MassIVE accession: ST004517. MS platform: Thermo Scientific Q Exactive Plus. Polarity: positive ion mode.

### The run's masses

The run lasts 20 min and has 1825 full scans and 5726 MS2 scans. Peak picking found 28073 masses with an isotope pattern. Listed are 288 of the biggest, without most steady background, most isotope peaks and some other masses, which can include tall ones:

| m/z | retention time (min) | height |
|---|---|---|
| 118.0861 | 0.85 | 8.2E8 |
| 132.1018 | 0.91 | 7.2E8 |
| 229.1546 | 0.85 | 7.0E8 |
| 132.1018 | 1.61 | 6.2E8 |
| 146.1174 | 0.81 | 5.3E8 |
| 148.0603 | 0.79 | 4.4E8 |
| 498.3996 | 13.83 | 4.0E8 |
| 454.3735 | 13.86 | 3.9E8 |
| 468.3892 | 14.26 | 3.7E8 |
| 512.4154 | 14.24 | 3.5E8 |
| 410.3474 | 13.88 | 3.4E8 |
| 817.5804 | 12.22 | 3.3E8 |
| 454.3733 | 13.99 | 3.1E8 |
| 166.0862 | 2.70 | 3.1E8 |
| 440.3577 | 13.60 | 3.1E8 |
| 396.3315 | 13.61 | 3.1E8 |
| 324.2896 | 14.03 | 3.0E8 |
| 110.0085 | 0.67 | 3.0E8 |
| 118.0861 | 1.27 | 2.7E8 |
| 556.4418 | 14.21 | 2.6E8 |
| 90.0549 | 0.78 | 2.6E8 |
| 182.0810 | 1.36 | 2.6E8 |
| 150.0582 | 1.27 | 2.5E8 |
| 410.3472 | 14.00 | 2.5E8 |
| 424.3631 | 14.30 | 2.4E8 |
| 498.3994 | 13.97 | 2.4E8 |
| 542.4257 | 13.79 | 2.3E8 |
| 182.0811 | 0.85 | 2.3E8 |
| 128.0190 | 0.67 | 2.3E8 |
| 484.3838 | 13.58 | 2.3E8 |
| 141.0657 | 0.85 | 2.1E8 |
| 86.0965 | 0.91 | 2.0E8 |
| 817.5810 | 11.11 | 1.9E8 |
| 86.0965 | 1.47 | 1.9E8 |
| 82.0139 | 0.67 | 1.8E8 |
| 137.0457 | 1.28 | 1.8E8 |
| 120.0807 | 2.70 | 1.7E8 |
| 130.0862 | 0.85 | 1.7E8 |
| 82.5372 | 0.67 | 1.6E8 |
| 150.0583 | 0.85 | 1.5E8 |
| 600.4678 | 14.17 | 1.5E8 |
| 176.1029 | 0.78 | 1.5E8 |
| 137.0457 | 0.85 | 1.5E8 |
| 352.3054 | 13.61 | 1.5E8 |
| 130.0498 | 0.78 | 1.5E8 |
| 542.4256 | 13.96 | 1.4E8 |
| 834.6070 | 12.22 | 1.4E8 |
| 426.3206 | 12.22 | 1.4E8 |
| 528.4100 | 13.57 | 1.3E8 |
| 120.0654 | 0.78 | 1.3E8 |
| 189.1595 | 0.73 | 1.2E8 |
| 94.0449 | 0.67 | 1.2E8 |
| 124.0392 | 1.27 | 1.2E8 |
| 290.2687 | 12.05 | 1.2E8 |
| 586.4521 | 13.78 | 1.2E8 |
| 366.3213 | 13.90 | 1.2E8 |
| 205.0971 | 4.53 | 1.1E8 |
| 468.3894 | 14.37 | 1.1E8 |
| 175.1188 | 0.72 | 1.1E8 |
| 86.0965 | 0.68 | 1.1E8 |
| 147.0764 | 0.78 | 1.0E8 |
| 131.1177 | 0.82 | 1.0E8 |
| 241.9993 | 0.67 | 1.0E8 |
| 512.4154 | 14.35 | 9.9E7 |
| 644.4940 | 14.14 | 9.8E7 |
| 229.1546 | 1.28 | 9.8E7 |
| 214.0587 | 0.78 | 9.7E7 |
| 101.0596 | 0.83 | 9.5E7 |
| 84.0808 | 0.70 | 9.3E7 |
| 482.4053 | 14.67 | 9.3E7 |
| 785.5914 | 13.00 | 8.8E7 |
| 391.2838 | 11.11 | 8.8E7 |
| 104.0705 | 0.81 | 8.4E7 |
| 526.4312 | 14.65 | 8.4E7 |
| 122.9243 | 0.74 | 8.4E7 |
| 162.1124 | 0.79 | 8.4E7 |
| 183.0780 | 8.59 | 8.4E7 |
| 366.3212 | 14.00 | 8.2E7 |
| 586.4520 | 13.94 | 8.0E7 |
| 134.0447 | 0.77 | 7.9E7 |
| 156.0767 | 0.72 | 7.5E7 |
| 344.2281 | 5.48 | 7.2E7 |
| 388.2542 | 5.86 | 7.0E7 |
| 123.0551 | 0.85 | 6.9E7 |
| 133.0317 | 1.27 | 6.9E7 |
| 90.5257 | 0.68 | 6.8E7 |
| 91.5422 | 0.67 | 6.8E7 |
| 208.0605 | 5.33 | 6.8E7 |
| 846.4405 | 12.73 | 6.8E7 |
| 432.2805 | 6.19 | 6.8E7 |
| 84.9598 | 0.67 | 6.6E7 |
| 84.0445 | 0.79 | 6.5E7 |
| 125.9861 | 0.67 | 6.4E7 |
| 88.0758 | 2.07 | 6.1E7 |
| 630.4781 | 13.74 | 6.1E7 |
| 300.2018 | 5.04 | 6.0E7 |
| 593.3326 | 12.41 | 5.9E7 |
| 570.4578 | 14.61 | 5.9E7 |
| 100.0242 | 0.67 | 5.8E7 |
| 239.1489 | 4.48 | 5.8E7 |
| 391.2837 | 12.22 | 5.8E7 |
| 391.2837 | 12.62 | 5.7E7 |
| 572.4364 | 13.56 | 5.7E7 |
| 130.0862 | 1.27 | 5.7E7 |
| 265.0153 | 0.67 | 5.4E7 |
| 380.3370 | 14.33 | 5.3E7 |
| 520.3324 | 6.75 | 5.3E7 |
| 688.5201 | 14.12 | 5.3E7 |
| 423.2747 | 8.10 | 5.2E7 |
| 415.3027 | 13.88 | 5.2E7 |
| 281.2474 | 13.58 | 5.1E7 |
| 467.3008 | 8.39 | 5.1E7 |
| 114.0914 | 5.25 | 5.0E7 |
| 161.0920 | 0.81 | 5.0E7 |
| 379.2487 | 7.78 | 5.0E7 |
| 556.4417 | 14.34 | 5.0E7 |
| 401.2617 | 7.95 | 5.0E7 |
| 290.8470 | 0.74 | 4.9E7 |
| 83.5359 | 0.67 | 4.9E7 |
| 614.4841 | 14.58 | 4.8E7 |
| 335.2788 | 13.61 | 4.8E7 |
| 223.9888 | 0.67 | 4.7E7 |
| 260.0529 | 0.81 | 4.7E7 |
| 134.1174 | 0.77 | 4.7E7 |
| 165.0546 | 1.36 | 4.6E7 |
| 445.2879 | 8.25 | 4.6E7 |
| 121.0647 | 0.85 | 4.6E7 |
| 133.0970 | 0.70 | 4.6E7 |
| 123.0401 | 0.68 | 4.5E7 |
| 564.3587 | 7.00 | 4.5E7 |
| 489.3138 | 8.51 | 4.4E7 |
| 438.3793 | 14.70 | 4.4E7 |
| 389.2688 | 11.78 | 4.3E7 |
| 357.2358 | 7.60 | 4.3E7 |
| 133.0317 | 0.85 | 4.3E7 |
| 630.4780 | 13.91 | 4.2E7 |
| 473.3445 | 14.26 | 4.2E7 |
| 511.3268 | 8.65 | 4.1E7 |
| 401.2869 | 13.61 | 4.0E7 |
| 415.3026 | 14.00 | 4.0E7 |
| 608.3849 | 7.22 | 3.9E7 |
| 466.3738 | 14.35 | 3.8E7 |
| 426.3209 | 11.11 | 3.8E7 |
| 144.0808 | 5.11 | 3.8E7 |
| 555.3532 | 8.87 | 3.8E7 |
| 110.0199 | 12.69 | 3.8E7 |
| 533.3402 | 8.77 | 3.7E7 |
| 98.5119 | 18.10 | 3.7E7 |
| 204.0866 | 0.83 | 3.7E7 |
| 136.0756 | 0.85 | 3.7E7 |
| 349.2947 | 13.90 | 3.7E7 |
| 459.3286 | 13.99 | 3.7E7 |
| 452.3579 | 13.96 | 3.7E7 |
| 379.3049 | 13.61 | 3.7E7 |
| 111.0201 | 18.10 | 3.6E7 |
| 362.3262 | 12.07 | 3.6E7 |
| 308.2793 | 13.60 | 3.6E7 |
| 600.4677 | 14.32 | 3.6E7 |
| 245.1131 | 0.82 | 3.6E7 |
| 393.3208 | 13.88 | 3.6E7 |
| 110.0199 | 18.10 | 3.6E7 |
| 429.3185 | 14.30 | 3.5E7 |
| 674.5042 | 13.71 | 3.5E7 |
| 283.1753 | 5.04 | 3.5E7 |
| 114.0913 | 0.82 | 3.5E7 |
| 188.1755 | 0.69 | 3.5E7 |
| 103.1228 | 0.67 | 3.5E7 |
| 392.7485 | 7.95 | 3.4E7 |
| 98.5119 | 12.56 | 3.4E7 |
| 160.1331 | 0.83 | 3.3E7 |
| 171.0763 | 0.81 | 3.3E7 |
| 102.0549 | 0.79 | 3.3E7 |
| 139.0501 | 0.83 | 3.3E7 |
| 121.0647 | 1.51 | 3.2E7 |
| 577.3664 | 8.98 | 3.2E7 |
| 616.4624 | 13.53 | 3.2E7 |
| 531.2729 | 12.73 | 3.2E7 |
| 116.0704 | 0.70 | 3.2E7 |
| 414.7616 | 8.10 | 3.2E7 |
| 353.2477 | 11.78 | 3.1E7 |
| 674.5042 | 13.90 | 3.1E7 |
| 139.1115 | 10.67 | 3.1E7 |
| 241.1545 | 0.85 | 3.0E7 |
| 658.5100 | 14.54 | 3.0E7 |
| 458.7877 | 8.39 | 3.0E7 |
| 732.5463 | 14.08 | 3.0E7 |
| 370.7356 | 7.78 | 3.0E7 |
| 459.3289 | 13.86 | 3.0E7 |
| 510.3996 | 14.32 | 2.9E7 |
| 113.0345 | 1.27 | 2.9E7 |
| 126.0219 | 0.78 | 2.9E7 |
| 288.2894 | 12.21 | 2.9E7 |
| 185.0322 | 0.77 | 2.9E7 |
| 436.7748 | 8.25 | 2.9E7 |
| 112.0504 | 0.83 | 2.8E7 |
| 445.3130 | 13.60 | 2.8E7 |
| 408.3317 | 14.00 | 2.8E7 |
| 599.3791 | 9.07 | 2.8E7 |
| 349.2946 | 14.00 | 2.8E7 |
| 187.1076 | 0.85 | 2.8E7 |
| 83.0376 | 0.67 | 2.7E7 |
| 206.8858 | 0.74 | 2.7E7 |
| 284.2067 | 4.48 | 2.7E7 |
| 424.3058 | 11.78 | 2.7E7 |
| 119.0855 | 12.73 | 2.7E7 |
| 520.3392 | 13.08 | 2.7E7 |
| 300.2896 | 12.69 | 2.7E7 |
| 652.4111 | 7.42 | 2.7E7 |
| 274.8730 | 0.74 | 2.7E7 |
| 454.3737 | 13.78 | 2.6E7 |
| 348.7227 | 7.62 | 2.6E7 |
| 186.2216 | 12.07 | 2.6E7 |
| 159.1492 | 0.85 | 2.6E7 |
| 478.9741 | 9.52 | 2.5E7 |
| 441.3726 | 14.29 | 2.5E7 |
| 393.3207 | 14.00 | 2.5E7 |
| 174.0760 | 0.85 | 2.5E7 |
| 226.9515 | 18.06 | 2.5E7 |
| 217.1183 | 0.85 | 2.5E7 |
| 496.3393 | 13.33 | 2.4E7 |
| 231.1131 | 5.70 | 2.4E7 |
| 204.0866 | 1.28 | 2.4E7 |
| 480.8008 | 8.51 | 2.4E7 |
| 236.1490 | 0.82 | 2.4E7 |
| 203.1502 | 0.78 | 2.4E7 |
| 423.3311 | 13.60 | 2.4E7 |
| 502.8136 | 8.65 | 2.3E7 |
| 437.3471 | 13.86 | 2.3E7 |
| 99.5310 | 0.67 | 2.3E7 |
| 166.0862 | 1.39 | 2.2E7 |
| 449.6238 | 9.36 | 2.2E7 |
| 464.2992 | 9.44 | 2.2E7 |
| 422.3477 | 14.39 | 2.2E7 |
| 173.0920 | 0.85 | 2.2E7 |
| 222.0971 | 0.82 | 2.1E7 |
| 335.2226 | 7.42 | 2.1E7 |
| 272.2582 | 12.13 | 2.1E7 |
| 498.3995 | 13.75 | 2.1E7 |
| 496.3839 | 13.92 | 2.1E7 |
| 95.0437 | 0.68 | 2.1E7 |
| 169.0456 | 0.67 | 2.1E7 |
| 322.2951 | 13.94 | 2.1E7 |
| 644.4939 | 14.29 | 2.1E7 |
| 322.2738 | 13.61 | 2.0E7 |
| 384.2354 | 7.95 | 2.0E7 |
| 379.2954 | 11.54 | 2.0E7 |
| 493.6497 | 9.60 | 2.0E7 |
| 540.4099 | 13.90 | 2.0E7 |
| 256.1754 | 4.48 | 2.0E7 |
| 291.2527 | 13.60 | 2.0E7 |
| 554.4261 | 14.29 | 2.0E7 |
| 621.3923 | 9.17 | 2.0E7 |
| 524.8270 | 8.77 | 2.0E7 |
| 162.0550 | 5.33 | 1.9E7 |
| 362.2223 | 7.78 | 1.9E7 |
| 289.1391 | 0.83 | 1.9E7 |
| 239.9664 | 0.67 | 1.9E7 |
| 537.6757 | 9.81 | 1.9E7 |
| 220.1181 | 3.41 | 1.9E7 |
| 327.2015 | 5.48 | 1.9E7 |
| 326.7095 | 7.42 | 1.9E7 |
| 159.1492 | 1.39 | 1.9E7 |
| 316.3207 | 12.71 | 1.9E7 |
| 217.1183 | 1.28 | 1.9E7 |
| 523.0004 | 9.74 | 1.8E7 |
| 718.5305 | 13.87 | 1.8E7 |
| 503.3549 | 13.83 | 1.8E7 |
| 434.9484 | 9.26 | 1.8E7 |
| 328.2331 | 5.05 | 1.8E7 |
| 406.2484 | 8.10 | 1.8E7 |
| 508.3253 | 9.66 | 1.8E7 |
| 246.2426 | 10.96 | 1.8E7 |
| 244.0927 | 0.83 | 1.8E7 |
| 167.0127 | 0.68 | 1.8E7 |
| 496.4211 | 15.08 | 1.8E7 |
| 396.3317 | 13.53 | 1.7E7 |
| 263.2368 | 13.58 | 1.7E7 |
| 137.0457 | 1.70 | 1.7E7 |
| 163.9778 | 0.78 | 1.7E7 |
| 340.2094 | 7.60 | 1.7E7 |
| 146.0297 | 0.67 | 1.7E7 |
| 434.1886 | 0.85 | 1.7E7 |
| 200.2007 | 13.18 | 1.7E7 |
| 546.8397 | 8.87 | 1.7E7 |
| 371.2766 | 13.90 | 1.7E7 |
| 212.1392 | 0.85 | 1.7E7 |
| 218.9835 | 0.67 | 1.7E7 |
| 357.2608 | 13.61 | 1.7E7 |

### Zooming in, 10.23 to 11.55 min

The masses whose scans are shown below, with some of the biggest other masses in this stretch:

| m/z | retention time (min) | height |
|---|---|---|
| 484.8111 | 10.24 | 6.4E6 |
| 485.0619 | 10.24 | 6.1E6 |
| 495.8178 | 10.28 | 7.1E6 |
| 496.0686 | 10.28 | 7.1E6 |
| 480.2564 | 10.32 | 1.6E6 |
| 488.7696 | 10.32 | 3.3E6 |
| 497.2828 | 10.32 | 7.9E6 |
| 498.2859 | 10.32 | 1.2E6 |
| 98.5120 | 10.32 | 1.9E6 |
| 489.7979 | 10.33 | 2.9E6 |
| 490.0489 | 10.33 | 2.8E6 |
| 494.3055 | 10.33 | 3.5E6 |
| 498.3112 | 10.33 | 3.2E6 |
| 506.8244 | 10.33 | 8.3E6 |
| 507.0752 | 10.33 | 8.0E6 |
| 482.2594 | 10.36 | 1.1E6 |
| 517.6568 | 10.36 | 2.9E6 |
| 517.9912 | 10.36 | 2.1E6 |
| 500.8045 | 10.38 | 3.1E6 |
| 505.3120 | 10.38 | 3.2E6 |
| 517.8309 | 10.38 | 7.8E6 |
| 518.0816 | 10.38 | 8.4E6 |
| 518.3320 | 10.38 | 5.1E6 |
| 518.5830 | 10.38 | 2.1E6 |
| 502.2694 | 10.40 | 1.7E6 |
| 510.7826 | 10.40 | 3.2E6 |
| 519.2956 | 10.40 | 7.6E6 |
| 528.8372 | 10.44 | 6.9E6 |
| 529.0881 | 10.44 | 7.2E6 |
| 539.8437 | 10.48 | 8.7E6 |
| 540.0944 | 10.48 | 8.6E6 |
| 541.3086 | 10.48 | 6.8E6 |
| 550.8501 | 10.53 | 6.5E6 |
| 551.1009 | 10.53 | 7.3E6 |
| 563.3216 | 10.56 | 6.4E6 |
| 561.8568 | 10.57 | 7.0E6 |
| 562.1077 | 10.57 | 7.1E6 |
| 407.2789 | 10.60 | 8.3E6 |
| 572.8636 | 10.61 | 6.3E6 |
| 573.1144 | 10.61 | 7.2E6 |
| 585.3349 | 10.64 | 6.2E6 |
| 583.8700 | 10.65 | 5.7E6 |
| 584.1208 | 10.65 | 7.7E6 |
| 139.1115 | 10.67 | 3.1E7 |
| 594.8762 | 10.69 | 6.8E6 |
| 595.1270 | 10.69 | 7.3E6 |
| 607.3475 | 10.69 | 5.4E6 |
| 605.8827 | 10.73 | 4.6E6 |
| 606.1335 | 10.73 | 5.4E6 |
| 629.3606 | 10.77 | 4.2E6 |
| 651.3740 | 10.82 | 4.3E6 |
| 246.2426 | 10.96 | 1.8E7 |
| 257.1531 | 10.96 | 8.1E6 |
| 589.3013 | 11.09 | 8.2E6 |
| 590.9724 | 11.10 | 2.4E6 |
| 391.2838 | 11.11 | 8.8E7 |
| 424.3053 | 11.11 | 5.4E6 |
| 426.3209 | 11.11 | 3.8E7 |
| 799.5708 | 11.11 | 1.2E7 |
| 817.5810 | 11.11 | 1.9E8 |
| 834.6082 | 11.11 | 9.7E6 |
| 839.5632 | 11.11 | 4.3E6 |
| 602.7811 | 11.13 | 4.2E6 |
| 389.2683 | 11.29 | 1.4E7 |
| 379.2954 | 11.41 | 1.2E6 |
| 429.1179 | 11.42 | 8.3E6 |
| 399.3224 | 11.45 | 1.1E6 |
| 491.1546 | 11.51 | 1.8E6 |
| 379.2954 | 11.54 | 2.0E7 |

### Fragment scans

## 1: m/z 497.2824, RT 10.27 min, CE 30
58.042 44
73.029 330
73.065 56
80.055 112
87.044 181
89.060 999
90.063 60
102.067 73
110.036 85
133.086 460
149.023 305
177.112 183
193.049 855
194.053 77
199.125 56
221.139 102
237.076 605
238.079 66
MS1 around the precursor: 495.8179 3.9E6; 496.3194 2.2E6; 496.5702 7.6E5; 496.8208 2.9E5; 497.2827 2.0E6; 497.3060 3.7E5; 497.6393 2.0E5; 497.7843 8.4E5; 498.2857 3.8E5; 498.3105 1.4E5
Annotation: Reads as multiply charged ion. This ion alone may not settle the call. The spectrum may be mixed.

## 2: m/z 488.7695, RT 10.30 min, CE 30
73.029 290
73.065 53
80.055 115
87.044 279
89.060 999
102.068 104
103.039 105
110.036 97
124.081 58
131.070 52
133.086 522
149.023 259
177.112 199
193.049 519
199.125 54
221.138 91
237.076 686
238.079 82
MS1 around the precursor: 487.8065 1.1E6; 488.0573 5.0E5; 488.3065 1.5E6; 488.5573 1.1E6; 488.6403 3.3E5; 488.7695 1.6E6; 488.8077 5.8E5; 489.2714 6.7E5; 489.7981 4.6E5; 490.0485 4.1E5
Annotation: Fragments with one fitting formula: 103.039 C4H7O3+, 89.060 C4H9O2+, 87.044 C4H7O2+, 73.065 C4H9O+, 73.029 C3H5O2+. Often a marker: 89.060 (polyethylene glycol unit); isomers are possible. The spectrum may be mixed.

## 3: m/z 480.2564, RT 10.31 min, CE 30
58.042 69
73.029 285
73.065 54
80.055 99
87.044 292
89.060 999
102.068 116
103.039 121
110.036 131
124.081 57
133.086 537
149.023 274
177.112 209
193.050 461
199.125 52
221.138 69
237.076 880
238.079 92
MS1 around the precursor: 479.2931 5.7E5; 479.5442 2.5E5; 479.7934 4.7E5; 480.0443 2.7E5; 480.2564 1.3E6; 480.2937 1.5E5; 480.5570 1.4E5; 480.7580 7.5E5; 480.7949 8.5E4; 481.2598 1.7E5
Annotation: Fragments with one fitting formula: 103.039 C4H7O3+, 89.060 C4H9O2+, 87.044 C4H7O2+, 73.065 C4H9O+, 73.029 C3H5O2+. Often a marker: 89.060 (polyethylene glycol unit); isomers are possible. The spectrum may be mixed.

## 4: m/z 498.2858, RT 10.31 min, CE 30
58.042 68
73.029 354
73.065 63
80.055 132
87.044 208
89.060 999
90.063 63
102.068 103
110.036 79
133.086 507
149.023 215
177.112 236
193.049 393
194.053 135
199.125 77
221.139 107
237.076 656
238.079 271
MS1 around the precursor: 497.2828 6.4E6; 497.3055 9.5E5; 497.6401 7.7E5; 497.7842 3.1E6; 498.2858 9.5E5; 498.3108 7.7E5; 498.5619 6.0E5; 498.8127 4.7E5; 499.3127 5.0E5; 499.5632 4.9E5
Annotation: Fragments with one fitting formula: 89.060 C4H9O2+, 87.044 C4H7O2+, 73.065 C4H9O+, 73.029 C3H5O2+. Often a marker: 89.060 (polyethylene glycol unit); isomers are possible. The spectrum may be mixed.

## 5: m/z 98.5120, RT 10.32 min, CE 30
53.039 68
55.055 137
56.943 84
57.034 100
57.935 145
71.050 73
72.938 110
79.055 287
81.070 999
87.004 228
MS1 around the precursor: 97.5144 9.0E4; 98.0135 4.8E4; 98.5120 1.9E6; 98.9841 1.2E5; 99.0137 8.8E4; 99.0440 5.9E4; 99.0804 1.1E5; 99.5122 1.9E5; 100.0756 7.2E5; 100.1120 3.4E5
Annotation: Unknown.

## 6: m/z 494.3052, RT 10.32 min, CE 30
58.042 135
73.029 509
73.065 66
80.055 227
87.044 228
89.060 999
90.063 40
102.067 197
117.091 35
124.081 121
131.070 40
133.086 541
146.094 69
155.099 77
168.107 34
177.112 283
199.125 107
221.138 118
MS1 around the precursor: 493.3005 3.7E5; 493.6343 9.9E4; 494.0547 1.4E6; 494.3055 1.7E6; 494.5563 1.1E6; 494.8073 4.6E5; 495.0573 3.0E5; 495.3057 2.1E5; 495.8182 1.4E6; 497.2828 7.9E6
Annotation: Fragments with one fitting formula: 89.060 C4H9O2+, 87.044 C4H7O2+, 73.065 C4H9O+, 73.029 C3H5O2+. Often a marker: 89.060 (polyethylene glycol unit); isomers are possible. The spectrum may be mixed.

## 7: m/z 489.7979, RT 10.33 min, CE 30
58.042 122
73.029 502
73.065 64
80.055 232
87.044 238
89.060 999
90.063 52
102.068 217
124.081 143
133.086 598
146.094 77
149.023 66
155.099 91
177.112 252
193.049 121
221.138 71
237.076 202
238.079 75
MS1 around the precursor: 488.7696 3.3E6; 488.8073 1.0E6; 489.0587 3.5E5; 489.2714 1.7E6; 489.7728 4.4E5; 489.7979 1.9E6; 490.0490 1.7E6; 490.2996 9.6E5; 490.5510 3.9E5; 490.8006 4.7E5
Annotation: Fragments with one fitting formula: 89.060 C4H9O2+, 87.044 C4H7O2+, 73.065 C4H9O+, 73.029 C3H5O2+. Often a marker: 89.060 (polyethylene glycol unit); isomers are possible. The spectrum may be mixed.

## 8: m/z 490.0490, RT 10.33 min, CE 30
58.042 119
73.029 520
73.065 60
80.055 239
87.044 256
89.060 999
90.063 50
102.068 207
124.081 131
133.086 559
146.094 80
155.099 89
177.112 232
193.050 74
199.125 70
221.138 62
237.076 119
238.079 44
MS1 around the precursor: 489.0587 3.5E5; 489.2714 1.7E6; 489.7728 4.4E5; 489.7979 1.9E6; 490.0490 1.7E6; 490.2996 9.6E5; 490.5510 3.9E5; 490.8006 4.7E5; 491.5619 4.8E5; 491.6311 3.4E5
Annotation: Fragments with one fitting formula: 89.060 C4H9O2+, 87.044 C4H7O2+, 73.065 C4H9O+, 73.029 C3H5O2+. Often a marker: 89.060 (polyethylene glycol unit); isomers are possible. The spectrum may be mixed.

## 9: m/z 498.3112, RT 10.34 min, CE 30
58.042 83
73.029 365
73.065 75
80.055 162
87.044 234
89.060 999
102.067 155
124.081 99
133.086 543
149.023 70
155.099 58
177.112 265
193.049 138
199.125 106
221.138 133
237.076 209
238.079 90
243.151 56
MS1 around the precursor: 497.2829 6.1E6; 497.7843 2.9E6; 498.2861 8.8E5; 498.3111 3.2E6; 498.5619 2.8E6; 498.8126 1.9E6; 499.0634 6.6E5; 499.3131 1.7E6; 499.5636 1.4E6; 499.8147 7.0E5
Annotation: Fragments with one fitting formula: 89.060 C4H9O2+, 87.044 C4H7O2+, 73.065 C4H9O+, 73.029 C3H5O2+. Often a marker: 89.060 (polyethylene glycol unit); isomers are possible. The spectrum may be mixed.

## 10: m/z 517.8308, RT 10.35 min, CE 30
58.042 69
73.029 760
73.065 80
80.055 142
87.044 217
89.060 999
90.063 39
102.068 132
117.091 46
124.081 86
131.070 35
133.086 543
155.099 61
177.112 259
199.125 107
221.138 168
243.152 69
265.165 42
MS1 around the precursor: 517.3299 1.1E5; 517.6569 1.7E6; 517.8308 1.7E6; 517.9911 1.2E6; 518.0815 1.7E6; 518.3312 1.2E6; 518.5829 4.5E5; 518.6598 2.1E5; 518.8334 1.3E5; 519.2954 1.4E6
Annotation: Reads as multiply charged ion. This ion alone may not settle the call. The spectrum may be mixed.

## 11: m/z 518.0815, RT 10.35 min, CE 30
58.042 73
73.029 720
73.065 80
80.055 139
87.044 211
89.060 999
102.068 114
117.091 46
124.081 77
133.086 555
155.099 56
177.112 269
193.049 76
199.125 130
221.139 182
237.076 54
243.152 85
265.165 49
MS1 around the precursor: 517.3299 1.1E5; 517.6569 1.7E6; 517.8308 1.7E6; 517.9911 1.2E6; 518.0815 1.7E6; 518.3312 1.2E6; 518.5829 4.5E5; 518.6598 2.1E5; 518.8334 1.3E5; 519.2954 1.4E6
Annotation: Fragments with one fitting formula: 89.060 C4H9O2+, 87.044 C4H7O2+, 73.065 C4H9O+, 73.029 C3H5O2+. Often a marker: 89.060 (polyethylene glycol unit); isomers are possible. Candidate ion formulas, none certain: C16H26NO14P2+, score 0.31. The spectrum may be mixed.

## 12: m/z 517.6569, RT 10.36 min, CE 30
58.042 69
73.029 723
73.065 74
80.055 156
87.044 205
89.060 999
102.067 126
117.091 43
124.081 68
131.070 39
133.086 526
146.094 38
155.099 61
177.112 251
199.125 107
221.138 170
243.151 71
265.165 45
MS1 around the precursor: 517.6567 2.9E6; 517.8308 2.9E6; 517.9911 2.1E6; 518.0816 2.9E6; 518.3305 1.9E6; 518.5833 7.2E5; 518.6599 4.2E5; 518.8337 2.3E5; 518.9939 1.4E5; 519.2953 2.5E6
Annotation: Fragments with one fitting formula: 89.060 C4H9O2+, 87.044 C4H7O2+, 73.065 C4H9O+, 73.029 C3H5O2+. Often a marker: 89.060 (polyethylene glycol unit); isomers are possible. The spectrum may be mixed.

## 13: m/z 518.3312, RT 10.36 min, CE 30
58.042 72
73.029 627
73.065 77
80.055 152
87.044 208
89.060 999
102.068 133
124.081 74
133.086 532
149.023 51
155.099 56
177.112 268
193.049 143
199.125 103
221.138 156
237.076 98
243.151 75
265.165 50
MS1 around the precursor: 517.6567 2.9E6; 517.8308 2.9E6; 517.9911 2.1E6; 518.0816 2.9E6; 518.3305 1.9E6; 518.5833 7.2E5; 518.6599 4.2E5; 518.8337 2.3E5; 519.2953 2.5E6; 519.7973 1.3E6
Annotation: Tentative composition C26H48NO9+. The call may need more than this one scan. The spectrum may be mixed.

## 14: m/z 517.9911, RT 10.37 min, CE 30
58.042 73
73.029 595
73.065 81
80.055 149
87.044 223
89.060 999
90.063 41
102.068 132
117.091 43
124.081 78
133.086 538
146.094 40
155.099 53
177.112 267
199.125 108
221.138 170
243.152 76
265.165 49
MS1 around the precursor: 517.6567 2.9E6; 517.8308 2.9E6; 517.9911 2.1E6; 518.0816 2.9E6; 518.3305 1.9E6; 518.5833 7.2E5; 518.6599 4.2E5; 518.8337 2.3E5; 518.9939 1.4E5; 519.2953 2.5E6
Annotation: Fragments with one fitting formula: 89.060 C4H9O2+, 87.044 C4H7O2+, 73.065 C4H9O+, 73.029 C3H5O2+. Often a marker: 89.060 (polyethylene glycol unit); isomers are possible. The spectrum may be mixed.

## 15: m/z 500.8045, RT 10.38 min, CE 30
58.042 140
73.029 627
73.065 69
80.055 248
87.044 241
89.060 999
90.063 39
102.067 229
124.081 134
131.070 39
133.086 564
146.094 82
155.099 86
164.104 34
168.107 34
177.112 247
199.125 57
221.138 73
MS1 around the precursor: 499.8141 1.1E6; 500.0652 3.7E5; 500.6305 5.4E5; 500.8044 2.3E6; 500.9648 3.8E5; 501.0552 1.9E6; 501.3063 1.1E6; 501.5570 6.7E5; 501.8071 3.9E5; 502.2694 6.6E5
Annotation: Fragments with one fitting formula: 89.060 C4H9O2+, 87.044 C4H7O2+, 73.065 C4H9O+, 73.029 C3H5O2+. Often a marker: 89.060 (polyethylene glycol unit); isomers are possible. The spectrum may be mixed.

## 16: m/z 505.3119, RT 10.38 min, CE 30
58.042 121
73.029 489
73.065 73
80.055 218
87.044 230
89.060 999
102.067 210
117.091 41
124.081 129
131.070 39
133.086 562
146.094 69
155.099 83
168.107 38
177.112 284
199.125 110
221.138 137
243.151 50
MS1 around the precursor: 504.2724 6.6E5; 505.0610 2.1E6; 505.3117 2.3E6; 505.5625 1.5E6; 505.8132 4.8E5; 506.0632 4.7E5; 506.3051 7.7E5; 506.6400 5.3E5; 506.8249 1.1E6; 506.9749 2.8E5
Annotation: Fragments with one fitting formula: 89.060 C4H9O2+, 87.044 C4H7O2+, 73.065 C4H9O+, 73.029 C3H5O2+. Often a marker: 89.060 (polyethylene glycol unit); isomers are possible. The spectrum may be mixed.

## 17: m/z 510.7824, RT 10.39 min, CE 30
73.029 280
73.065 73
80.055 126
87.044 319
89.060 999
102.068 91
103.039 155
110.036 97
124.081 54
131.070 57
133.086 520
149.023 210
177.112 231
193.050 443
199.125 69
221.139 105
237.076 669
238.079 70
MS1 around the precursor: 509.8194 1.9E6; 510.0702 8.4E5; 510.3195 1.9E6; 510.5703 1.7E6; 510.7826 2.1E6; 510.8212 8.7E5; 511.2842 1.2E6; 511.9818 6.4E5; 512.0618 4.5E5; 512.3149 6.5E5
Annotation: Fragments with one fitting formula: 103.039 C4H7O3+, 89.060 C4H9O2+, 87.044 C4H7O2+, 73.065 C4H9O+, 73.029 C3H5O2+. Often a marker: 89.060 (polyethylene glycol unit); isomers are possible. The spectrum may be mixed.

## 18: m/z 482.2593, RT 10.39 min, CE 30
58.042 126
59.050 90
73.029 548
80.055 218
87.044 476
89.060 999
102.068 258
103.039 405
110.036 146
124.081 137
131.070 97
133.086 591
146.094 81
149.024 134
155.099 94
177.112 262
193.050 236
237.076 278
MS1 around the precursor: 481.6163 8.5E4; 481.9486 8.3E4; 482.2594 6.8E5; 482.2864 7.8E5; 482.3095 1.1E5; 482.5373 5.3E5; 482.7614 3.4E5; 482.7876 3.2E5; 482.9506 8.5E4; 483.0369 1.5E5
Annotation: Tentative composition C21H40NO11+. The call may need more than this one scan. The spectrum may be mixed.

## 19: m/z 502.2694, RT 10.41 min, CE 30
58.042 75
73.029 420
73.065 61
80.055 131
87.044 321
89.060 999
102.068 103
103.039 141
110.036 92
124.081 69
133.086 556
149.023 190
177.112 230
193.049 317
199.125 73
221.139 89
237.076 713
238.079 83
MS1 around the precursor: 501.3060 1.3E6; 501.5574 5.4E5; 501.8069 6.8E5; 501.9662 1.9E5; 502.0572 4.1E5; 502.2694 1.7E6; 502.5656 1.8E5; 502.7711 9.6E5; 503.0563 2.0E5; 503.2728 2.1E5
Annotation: Fragments with one fitting formula: 103.039 C4H7O3+, 89.060 C4H9O2+, 87.044 C4H7O2+, 73.065 C4H9O+, 73.029 C3H5O2+. Often a marker: 89.060 (polyethylene glycol unit); isomers are possible. Candidate ion formulas, none certain: C22H46ClNO7P+, score 0.22. The spectrum may be mixed.

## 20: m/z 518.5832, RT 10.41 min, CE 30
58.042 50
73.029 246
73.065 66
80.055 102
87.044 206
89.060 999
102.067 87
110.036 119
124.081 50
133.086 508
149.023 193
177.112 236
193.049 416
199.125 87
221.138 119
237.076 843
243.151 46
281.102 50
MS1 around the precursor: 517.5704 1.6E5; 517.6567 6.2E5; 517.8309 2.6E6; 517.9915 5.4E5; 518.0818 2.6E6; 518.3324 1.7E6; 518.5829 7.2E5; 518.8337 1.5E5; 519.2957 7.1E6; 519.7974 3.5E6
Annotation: Fragments with one fitting formula: 89.060 C4H9O2+, 87.044 C4H7O2+, 73.065 C4H9O+, 73.029 C3H5O2+. Often a marker: 89.060 (polyethylene glycol unit); isomers are possible. The spectrum may be mixed.

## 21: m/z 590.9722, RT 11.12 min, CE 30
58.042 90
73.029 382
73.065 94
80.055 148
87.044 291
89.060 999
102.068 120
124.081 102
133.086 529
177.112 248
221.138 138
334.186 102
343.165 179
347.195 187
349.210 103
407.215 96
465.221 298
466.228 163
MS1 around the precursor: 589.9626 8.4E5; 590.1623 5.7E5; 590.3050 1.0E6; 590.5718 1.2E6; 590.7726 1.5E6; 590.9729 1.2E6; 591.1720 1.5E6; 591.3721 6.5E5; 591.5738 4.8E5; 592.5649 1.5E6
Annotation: Fragments with one fitting formula: 89.060 C4H9O2+, 87.044 C4H7O2+, 73.065 C4H9O+, 73.029 C3H5O2+. Often a marker: 89.060 (polyethylene glycol unit); isomers are possible. The spectrum may be mixed.

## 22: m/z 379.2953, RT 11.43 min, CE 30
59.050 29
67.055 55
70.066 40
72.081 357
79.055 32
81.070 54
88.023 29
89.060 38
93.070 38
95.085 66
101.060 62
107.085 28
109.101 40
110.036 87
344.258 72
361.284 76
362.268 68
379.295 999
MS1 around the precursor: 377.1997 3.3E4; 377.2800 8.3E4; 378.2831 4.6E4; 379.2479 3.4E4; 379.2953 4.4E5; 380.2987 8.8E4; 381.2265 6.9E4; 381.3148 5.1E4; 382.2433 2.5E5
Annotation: Likely formula C22H38N2O3 ([M+H]+, ion C22H39N2O3+).

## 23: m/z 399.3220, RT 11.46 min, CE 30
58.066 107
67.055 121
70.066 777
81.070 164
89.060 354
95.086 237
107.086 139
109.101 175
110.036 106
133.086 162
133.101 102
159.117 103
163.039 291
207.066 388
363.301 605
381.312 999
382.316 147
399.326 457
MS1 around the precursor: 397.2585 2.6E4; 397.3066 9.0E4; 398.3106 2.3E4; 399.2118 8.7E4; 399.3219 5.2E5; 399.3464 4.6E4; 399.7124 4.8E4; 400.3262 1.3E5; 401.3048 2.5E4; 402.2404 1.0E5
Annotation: Mass differences fit H2O to 381.312, 2 H2O to 363.301. Likely formula C22H42N2O4 ([M+H]+, ion C22H43N2O4+).

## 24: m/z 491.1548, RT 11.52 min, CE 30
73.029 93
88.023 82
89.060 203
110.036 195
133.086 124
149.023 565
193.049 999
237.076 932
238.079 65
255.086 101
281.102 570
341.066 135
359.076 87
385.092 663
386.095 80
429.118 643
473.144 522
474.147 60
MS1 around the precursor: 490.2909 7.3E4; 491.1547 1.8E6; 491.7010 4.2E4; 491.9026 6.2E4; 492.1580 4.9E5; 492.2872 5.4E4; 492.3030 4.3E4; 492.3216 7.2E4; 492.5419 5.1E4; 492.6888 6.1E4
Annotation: Likely formula C24H26O11 ([M+H]+, ion C24H27O11+).

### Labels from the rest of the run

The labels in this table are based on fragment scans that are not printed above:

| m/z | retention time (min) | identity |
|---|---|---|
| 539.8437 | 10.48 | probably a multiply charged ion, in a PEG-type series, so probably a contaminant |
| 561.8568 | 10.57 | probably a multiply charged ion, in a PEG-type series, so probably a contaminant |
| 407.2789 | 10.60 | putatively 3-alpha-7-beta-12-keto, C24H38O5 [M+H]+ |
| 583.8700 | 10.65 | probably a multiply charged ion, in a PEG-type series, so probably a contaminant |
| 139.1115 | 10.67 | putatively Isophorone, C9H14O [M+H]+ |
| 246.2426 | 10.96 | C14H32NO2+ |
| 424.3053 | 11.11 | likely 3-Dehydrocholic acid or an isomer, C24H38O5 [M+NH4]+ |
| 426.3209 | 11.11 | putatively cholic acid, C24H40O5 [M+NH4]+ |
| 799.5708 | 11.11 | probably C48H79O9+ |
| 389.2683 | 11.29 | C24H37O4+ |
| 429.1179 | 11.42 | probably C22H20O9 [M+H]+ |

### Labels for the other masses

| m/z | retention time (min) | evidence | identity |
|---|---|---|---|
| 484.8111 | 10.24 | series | likely a PEG-type polymer or detergent, one of a series with steps of C2H4O |
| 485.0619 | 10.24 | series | likely a PEG-type polymer or detergent, one of a series with steps of C2H4O |
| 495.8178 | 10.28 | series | likely a PEG-type polymer or detergent, one of a series with steps of C2H4O |
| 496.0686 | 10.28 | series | likely a PEG-type polymer or detergent, one of a series with steps of C2H4O |
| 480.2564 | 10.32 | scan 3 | not assigned |
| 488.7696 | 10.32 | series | likely a PEG-type polymer or detergent, one of a series with steps of C2H4O |
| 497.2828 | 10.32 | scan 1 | probably a multiply charged ion, in a PEG-type series, so probably a contaminant |
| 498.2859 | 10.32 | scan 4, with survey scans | probably an isotope peak of 497.2828 |
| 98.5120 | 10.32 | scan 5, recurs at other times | not assigned (perhaps background, or a peak's tail) |
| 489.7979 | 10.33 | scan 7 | not assigned |
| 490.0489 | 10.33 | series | likely a PEG-type polymer or detergent, one of a series with steps of C2H4O |
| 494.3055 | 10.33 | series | likely a PEG-type polymer or detergent, one of a series with steps of C2H4O |
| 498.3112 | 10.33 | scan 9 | not assigned |
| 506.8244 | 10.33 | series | likely a PEG-type polymer or detergent, one of a series with steps of C2H4O |
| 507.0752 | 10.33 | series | likely a PEG-type polymer or detergent, one of a series with steps of C2H4O |
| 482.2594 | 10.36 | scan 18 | tentatively C21H40NO11+ (the spectrum may be mixed) |
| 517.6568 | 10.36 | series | likely a PEG-type polymer or detergent, one of a series with steps of C2H4O |
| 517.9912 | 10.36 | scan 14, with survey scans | probably an isotope peak of 517.6568 |
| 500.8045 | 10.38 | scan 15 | not assigned |
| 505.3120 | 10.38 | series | likely a PEG-type polymer or detergent, one of a series with steps of C2H4O |
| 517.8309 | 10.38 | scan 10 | probably a multiply charged ion, in a PEG-type series, so probably a contaminant |
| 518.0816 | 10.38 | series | likely a PEG-type polymer or detergent, one of a series with steps of C2H4O |
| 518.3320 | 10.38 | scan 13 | tentatively C26H48NO9+ (the spectrum may be mixed) |
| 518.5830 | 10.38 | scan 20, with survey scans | probably an isotope peak of 518.0816 |
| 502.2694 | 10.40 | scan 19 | not assigned |
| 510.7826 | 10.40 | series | likely a PEG-type polymer or detergent, one of a series with steps of C2H4O |
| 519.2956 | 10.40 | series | likely a PEG-type polymer or detergent, one of a series with steps of C2H4O |
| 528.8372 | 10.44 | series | likely a PEG-type polymer or detergent, one of a series with steps of C2H4O |
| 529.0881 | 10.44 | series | likely a PEG-type polymer or detergent, one of a series with steps of C2H4O |
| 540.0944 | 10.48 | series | likely a PEG-type polymer or detergent, one of a series with steps of C2H4O |
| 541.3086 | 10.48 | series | likely a PEG-type polymer or detergent, one of a series with steps of C2H4O |
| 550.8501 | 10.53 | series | likely a PEG-type polymer or detergent, one of a series with steps of C2H4O |
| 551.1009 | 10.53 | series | likely a PEG-type polymer or detergent, one of a series with steps of C2H4O |
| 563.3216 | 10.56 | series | likely a PEG-type polymer or detergent, one of a series with steps of C2H4O |
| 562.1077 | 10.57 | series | likely a PEG-type polymer or detergent, one of a series with steps of C2H4O |
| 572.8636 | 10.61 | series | likely a PEG-type polymer or detergent, one of a series with steps of C2H4O |
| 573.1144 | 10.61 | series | likely a PEG-type polymer or detergent, one of a series with steps of C2H4O |
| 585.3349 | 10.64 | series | likely a PEG-type polymer or detergent, one of a series with steps of C2H4O |
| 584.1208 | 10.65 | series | likely a PEG-type polymer or detergent, one of a series with steps of C2H4O |
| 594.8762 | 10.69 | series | likely a PEG-type polymer or detergent, one of a series with steps of C2H4O |
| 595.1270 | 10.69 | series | likely a PEG-type polymer or detergent, one of a series with steps of C2H4O |
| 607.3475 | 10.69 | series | likely a PEG-type polymer or detergent, one of a series with steps of C2H4O |
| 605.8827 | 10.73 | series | likely a PEG-type polymer or detergent, one of a series with steps of C2H4O |
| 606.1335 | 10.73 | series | likely a PEG-type polymer or detergent, one of a series with steps of C2H4O |
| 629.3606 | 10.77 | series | likely a PEG-type polymer or detergent, one of a series with steps of C2H4O |
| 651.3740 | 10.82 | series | likely a PEG-type polymer or detergent, one of a series with steps of C2H4O |
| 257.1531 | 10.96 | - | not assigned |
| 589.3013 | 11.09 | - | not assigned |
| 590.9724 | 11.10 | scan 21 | not assigned |
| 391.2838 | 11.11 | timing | probably [M+H-H2O]+ of the molecule that gives 426.3209 (putatively cholic acid) |
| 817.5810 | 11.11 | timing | probably [2M+H]+ of the molecule that gives 426.3209 (putatively cholic acid) |
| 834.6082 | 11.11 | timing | probably [2M+NH4]+ of the molecule that gives 426.3209 (putatively cholic acid) |
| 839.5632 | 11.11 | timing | probably [2M+Na]+ of the molecule that gives 426.3209 (putatively cholic acid) |
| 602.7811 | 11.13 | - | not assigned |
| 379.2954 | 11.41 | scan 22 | probably C22H38N2O3 [M+H]+ |
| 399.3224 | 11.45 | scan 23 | probably C22H42N2O4 [M+H]+ |
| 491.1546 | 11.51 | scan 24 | probably C24H26O11 [M+H]+ |
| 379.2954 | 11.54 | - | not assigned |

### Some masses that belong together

- At 11.11 min, 5 masses probably come from one molecule, putatively cholic acid (C24H40O5): 426.3209 [M+NH4]+, 391.2838 [M+H-H2O]+, 817.5810 [2M+H]+, 839.5632 [2M+Na]+ and 834.6082 [2M+NH4]+.